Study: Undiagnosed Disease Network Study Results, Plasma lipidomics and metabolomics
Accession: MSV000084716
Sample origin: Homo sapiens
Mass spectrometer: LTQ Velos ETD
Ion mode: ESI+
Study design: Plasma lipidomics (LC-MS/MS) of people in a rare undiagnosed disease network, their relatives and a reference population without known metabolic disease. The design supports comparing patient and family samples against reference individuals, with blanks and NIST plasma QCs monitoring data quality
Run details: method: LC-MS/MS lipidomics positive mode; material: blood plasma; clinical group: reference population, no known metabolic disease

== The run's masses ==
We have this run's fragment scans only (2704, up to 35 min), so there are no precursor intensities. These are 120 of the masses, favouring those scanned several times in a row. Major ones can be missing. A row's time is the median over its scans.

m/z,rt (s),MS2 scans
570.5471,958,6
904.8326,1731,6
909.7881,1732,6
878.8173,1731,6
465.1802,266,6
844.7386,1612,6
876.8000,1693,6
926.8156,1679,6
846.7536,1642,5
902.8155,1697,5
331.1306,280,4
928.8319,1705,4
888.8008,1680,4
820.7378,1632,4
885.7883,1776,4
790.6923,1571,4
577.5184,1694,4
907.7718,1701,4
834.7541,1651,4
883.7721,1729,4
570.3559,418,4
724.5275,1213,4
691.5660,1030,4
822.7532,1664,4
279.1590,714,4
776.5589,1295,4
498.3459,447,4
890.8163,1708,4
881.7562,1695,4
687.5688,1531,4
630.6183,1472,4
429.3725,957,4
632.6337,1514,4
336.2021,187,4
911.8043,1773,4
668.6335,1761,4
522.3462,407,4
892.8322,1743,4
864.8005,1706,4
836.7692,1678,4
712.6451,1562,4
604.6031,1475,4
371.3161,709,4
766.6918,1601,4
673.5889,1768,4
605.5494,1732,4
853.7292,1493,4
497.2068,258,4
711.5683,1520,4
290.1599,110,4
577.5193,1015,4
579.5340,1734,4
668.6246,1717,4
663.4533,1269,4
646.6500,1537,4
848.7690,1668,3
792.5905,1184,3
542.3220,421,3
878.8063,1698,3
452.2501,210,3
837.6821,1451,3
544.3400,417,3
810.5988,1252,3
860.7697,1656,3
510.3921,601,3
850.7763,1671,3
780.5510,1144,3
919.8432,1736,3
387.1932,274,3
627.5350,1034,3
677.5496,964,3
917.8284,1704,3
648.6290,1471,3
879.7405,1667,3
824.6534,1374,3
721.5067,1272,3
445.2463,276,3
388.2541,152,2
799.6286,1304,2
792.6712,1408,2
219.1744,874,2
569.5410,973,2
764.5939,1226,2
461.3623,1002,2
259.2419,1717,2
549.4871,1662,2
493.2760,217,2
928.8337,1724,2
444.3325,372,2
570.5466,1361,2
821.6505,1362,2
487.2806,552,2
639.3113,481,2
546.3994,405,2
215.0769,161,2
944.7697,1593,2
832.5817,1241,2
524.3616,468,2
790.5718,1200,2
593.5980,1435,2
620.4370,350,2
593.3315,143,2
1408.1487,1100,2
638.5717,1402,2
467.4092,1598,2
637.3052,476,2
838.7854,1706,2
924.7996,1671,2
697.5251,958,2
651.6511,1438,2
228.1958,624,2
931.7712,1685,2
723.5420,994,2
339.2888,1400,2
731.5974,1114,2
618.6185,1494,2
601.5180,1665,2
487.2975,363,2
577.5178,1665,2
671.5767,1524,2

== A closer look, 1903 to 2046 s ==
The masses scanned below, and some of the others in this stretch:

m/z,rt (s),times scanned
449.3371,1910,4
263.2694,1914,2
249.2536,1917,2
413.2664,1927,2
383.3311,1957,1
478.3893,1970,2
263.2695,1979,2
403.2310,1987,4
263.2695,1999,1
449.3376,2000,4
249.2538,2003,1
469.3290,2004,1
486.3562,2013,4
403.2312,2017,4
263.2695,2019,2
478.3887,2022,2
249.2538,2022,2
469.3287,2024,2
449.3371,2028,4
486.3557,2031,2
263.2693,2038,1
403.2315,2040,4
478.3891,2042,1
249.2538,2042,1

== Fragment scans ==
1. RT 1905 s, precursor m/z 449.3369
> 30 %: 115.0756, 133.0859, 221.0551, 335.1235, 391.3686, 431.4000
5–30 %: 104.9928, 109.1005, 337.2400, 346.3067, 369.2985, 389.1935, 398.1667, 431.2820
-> Ion formula probably C26H45N2O4+. This scan alone may not settle the call.

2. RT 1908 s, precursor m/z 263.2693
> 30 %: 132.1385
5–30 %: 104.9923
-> Ion formula probably C14H35N2O2+.
Peak formulas, by exact mass: 132.1385 C7H18NO+ loss of C7H17NO

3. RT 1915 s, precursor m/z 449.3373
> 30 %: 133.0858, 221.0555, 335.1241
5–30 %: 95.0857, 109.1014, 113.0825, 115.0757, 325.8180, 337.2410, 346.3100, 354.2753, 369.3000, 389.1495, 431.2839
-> Ion formula probably C26H45N2O4+. This scan alone may not settle the call.

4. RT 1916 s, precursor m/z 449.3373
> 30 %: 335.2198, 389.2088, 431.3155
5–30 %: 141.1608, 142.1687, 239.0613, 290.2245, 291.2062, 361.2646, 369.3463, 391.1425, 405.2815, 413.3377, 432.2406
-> Ion formula probably C26H45N2O4+. This scan alone may not settle the call.

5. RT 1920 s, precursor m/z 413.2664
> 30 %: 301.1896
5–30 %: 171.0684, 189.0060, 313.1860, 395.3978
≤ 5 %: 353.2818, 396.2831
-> The ion is C24H38NaO4+. This ion alone may not settle the call.

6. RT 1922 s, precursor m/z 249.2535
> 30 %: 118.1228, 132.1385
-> Low-mass fragments fit 132.1385 C7H18NO+, 118.1228 C6H16NO+.

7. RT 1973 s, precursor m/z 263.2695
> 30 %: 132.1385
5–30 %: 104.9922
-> Ion formula probably C14H35N2O2+.
Peak formulas, by exact mass: 132.1385 C7H18NO+ loss of C7H17NO

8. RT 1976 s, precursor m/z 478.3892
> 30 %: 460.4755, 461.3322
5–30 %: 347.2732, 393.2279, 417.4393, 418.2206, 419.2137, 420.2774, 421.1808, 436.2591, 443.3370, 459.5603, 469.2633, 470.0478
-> Ion formula probably C29H52NO4+. This scan alone may not settle the call. Some main peaks are unassigned, so the spectrum may be mixed.

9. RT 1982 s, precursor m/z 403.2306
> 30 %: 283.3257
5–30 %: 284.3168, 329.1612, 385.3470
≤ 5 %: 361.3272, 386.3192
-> Ion formula probably C20H35O8+. This scan alone may not settle the call. Some main peaks are unassigned, so the spectrum may be mixed.

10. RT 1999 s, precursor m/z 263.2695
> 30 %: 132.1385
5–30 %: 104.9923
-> Ion formula probably C14H35N2O2+.
Peak formulas, by exact mass: 132.1385 C7H18NO+ loss of C7H17NO

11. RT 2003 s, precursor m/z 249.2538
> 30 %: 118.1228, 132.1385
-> Low-mass fragments fit 132.1385 C7H18NO+, 118.1228 C6H16NO+.

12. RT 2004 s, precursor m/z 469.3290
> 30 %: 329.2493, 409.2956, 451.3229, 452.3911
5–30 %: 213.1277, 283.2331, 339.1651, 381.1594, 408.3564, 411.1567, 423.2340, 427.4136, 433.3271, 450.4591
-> Ion formula probably C28H46NaO4+. This ion alone may not settle the call.

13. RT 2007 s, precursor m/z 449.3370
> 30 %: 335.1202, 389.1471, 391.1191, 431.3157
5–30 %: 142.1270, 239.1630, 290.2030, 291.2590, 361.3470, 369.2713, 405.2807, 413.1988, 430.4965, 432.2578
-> Ion formula probably C26H45N2O4+. This scan alone may not settle the call. Some main peaks are unassigned, so the spectrum may be mixed.

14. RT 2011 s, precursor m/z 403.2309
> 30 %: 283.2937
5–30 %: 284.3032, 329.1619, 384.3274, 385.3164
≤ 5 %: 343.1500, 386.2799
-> Ion formula probably C20H35O8+. This scan alone may not settle the call. Some main peaks are unassigned, so the spectrum may be mixed.

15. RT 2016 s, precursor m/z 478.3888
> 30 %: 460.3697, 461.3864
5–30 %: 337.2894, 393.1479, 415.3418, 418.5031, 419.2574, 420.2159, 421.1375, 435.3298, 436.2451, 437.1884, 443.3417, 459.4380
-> Ion formula probably C29H52NO4+.

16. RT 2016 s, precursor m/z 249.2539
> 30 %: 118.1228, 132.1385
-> Low-mass fragments fit 132.1385 C7H18NO+, 118.1228 C6H16NO+.

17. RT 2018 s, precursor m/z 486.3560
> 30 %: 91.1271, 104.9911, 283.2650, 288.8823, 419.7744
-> Ion formula probably C30H48NO4+. This scan alone may not settle the call.

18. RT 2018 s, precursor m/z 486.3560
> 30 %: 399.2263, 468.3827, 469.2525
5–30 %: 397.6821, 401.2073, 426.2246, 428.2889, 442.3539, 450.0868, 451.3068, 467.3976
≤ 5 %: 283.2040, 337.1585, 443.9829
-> Ion formula probably C30H48NO4+. This scan alone may not settle the call. Some main peaks are unassigned, so the spectrum may be mixed.

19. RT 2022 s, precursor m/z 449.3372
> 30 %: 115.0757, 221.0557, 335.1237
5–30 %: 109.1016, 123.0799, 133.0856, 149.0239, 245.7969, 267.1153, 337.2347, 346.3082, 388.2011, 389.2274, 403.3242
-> Ion formula probably C26H45N2O4+.

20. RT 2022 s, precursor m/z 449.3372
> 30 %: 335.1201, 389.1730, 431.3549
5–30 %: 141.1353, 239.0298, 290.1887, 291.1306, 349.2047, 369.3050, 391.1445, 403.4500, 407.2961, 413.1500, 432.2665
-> Ion formula probably C26H45N2O4+. This scan alone may not settle the call. Some main peaks are unassigned, so the spectrum may be mixed.

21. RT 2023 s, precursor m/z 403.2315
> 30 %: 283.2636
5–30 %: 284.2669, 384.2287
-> Ion formula probably C20H35O8+. This scan alone may not settle the call.

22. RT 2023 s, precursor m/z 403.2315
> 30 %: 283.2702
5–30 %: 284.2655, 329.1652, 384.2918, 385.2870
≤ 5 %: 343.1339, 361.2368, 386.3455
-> Ion formula probably C20H35O8+. This scan alone may not settle the call. Some main peaks are unassigned, so the spectrum may be mixed.

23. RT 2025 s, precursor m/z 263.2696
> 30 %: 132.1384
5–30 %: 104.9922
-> Ion formula probably C14H35N2O2+.
Peak formulas, by exact mass: 132.1384 C7H18NO+ loss of C7H17NO

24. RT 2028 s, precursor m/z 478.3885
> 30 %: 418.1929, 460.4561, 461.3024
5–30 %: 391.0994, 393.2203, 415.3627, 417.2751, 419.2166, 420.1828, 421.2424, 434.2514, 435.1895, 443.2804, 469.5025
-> Ion formula probably C29H52NO4+. This scan alone may not settle the call. Some main peaks are unassigned, so the spectrum may be mixed.

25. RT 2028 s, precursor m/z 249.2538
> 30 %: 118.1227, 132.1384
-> Low-mass fragments fit 132.1384 C7H18NO+, 118.1227 C6H16NO+.

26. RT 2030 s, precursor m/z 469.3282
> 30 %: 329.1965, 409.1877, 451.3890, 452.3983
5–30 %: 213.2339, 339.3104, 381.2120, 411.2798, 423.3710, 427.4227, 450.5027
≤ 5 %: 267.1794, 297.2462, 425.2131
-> Ion formula probably C28H46NaO4+. This ion alone may not settle the call.

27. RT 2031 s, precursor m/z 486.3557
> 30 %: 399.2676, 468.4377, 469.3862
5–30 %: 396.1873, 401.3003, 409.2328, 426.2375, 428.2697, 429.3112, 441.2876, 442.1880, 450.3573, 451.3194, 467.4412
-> Ion formula probably C30H48NO4+. This scan alone may not settle the call. Some main peaks are unassigned, so the spectrum may be mixed.

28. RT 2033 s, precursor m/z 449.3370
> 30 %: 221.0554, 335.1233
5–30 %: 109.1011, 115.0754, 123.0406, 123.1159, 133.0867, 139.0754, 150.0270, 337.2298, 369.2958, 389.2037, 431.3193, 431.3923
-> Ion formula probably C26H45N2O4+.

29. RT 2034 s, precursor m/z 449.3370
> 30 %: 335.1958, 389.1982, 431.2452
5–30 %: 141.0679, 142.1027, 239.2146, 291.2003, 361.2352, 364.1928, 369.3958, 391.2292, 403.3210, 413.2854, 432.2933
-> Ion formula probably C26H45N2O4+. This scan alone may not settle the call. Some main peaks are unassigned, so the spectrum may be mixed.

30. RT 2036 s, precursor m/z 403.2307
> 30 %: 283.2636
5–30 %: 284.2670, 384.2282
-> Ion formula probably C20H35O8+. This scan alone may not settle the call.

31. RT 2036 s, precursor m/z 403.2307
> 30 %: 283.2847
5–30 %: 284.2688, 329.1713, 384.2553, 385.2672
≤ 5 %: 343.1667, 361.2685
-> Ion formula probably C20H35O8+. This scan alone may not settle the call. Some main peaks are unassigned, so the spectrum may be mixed.

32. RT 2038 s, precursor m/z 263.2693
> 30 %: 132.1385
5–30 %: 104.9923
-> Ion formula probably C14H35N2O2+.
Peak formulas, by exact mass: 132.1385 C7H18NO+ loss of C7H17NO

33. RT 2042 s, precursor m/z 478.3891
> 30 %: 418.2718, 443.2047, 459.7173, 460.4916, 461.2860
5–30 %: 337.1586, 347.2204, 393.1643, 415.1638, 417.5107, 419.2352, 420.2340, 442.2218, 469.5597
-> Ion formula probably C29H52NO4+. This scan alone may not settle the call. Some main peaks are unassigned, so the spectrum may be mixed.

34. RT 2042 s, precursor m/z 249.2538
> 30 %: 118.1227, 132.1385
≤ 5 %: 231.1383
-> Low-mass fragments fit 132.1385 C7H18NO+, 118.1227 C6H16NO+.

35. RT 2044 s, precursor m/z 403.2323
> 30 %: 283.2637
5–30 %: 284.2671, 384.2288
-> Ion formula probably C20H35O8+.

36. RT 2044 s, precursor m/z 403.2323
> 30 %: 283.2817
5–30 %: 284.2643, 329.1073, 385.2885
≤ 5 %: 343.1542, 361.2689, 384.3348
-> Ion formula probably C20H35O8+. This scan alone may not settle the call. Some main peaks are unassigned, so the spectrum may be mixed.

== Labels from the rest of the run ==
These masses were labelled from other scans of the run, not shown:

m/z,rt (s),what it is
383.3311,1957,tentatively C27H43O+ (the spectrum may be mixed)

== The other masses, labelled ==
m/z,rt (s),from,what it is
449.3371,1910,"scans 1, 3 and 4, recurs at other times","tentatively C26H45N2O4+ (perhaps background, or a peak's tail)"
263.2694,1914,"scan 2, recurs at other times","tentatively C14H35N2O2+ (perhaps background, or a peak's tail)"
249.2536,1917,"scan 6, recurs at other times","unknown (perhaps background, or a peak's tail)"
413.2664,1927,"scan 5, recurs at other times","probably C24H38NaO4+ (perhaps background, or a peak's tail)"
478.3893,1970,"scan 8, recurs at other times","tentatively C29H52NO4+ (the spectrum may be mixed) (perhaps background, or a peak's tail)"
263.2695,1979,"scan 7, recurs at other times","tentatively C14H35N2O2+ (perhaps background, or a peak's tail)"
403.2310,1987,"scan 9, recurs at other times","tentatively C20H35O8+ (the spectrum may be mixed) (perhaps background, or a peak's tail)"
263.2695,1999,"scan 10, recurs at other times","tentatively C14H35N2O2+ (perhaps background, or a peak's tail)"
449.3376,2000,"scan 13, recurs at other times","tentatively C26H45N2O4+ (the spectrum may be mixed) (perhaps background, or a peak's tail)"
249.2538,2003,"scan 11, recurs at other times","unknown (perhaps background, or a peak's tail)"
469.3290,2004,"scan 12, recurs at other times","tentatively C28H46NaO4+ (perhaps background, or a peak's tail)"
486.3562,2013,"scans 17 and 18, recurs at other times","tentatively C30H48NO4+ (perhaps background, or a peak's tail)"
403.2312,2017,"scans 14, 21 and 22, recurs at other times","tentatively C20H35O8+ (the spectrum may be mixed) (perhaps background, or a peak's tail)"
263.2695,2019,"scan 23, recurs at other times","tentatively C14H35N2O2+ (perhaps background, or a peak's tail)"
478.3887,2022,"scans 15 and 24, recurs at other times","tentatively C29H52NO4+ (perhaps background, or a peak's tail)"
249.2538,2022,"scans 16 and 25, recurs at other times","unknown (perhaps background, or a peak's tail)"
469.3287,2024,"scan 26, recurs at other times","tentatively C28H46NaO4+ (perhaps background, or a peak's tail)"
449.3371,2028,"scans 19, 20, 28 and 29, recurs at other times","tentatively C26H45N2O4+ (perhaps background, or a peak's tail)"
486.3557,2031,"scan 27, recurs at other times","tentatively C30H48NO4+ (the spectrum may be mixed) (perhaps background, or a peak's tail)"
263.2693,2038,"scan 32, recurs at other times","tentatively C14H35N2O2+ (perhaps background, or a peak's tail)"
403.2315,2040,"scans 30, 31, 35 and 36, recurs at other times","tentatively C20H35O8+ (perhaps background, or a peak's tail)"
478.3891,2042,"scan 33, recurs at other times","tentatively C29H52NO4+ (the spectrum may be mixed) (perhaps background, or a peak's tail)"
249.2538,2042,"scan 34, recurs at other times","unknown (perhaps background, or a peak's tail)"